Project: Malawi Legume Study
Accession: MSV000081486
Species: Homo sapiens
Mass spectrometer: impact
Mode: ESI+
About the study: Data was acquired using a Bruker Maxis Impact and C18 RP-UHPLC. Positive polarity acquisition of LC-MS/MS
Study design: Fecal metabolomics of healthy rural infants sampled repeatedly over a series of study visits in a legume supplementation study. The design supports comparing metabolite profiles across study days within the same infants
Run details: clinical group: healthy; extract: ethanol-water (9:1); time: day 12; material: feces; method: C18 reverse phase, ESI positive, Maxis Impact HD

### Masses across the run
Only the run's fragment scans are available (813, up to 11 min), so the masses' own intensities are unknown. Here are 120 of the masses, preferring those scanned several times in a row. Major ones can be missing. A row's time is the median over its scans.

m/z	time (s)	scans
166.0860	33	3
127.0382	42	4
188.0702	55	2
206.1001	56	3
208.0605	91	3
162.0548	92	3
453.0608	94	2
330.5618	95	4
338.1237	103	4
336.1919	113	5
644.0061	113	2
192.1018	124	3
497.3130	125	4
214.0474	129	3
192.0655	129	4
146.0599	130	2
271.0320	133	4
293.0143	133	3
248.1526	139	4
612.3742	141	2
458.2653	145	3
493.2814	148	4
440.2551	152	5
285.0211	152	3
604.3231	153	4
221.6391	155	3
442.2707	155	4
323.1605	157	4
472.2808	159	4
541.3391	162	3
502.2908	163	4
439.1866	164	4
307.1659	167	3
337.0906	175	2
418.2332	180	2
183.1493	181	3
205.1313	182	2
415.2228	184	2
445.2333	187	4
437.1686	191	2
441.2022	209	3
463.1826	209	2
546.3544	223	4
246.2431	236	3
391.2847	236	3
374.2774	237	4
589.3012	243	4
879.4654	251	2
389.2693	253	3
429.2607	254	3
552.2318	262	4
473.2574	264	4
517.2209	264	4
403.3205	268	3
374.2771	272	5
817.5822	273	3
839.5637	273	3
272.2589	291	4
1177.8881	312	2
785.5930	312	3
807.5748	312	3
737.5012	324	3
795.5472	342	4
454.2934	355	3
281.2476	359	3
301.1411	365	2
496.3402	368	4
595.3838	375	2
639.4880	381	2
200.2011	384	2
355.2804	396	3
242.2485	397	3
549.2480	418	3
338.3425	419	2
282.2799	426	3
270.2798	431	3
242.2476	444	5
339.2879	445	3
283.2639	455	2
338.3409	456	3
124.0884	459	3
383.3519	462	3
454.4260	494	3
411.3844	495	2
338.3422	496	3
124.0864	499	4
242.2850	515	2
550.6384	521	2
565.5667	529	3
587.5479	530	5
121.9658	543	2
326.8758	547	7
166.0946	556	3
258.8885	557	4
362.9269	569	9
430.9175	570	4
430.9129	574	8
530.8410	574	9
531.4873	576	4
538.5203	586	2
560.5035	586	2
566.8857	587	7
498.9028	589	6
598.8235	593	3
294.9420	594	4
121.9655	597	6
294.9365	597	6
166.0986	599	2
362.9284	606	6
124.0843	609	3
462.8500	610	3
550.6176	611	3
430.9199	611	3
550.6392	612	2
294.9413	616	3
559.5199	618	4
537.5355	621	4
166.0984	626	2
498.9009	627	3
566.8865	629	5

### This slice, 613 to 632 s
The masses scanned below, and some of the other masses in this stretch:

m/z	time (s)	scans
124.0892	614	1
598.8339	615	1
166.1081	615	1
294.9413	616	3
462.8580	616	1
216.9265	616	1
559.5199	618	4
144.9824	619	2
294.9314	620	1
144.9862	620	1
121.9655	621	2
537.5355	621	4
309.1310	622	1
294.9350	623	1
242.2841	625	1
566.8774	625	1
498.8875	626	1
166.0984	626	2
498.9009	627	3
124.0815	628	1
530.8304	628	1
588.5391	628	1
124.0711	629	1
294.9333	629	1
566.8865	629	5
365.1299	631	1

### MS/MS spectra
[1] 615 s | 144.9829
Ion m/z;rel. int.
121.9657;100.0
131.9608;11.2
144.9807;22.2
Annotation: Tentative composition C5H2N2NaS+. A better scan would help confirm this. Some main peaks are unassigned, so the spectrum may be mixed.

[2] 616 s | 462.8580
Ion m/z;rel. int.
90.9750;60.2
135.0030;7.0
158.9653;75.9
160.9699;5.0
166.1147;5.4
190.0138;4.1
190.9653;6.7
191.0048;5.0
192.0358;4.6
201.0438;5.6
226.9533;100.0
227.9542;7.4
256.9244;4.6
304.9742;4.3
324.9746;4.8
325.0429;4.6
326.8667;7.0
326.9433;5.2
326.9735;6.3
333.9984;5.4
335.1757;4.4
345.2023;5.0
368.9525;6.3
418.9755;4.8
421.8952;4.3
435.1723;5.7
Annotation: Likely inorganic or metal-containing ion. A better scan would help confirm this.

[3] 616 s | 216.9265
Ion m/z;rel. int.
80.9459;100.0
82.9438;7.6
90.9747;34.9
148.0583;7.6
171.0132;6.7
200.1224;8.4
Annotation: Likely inorganic or metal-containing ion. A better scan would help confirm this.

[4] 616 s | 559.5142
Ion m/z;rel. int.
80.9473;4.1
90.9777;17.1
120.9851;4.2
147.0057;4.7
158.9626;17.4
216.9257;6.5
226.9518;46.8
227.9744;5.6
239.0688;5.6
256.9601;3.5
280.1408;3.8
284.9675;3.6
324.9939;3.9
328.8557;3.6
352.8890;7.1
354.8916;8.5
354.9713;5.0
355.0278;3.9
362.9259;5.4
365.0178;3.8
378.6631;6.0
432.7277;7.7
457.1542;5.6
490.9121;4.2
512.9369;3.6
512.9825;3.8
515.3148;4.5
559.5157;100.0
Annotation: Tentative composition C34H68N2NaO2+. Another ion of the same compound would help confirm this.

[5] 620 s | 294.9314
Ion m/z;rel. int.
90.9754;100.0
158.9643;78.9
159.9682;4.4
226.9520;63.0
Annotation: Likely inorganic or metal-containing ion.

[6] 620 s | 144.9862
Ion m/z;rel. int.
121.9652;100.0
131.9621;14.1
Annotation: Tentative composition C5H2N2NaS+. Some main peaks are unassigned, so the spectrum may be mixed.

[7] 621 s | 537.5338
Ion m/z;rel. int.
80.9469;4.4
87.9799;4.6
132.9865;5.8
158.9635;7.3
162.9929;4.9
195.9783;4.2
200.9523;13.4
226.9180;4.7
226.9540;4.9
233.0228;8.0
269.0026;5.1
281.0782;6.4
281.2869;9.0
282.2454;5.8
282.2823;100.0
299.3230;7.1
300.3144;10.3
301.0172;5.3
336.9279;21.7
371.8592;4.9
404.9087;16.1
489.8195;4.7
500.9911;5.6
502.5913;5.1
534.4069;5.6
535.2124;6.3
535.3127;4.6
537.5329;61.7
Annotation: Tentative composition C34H69N2O2+. A better scan would help confirm this. Some main peaks are unassigned, so the spectrum may be mixed.

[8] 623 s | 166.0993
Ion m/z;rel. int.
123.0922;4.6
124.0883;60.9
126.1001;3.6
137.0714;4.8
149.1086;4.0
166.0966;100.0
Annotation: Neutral losses: C2H2O to 124.0883. By mass alone: 123.0922 C7H11N2+.

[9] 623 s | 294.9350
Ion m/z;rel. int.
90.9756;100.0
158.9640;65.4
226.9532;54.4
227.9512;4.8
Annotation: Likely inorganic or metal-containing ion.

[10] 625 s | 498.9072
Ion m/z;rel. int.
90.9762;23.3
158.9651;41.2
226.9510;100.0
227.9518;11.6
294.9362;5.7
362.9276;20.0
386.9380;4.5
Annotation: Likely inorganic or metal-containing ion.

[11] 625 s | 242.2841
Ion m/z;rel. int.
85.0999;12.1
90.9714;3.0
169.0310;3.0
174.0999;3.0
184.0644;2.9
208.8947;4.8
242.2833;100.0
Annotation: Composition C16H36N+; not identified further.

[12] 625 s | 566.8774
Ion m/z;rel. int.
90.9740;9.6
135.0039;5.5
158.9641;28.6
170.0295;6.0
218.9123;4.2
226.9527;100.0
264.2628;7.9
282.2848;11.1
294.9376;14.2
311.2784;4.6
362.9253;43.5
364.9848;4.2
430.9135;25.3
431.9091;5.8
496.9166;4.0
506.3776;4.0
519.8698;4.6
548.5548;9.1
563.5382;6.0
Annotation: Likely inorganic or metal-containing ion.

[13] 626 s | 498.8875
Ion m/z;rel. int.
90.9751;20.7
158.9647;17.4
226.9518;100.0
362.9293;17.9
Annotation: Likely inorganic or metal-containing ion.

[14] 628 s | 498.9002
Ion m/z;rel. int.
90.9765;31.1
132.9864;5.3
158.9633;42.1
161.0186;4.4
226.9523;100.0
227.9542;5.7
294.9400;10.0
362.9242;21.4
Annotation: Likely salt cluster ion.

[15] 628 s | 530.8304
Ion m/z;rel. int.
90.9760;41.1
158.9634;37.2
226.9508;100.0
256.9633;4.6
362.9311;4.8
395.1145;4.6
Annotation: Likely inorganic or metal-containing ion.

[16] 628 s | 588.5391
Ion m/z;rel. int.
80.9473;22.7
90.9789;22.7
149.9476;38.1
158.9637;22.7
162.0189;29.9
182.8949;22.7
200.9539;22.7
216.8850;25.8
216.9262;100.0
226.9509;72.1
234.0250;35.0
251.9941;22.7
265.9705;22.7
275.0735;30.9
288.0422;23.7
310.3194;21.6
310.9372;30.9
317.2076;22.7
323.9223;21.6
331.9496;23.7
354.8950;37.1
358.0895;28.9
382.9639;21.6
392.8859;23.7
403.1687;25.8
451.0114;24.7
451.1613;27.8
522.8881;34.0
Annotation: Tentative composition C38H70NO3+. A better scan would help confirm this.

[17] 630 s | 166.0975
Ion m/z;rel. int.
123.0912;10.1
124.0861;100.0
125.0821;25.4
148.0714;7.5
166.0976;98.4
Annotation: Tentative composition C8H12N3O+.
Fragment ions: 123.0912 C7H11N2+; 124.0861 C6H10N3+; 166.0976 C8H12N3O+ precursor

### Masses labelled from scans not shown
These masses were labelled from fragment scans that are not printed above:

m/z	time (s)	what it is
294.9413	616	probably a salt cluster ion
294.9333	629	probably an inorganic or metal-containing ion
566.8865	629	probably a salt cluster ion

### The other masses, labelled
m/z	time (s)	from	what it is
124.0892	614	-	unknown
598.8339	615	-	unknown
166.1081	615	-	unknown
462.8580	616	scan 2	probably an inorganic or metal-containing ion
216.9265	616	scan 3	probably an inorganic or metal-containing ion
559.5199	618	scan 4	tentatively C34H68N2NaO2+
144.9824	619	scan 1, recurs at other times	tentatively C5H2N2NaS+ (the spectrum may be mixed) (perhaps background, or a peak's tail)
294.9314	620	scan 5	probably an inorganic or metal-containing ion
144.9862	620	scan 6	tentatively C5H2N2NaS+ (the spectrum may be mixed)
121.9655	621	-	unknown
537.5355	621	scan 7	tentatively C34H69N2O2+ (the spectrum may be mixed)
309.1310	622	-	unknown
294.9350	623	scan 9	probably an inorganic or metal-containing ion
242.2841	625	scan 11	probably C16H36N+
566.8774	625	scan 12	probably an inorganic or metal-containing ion
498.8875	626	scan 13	probably an inorganic or metal-containing ion
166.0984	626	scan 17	tentatively C8H12N3O+
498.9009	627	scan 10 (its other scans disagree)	probably an inorganic or metal-containing ion
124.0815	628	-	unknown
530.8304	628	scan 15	probably an inorganic or metal-containing ion
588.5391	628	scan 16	tentatively C38H70NO3+
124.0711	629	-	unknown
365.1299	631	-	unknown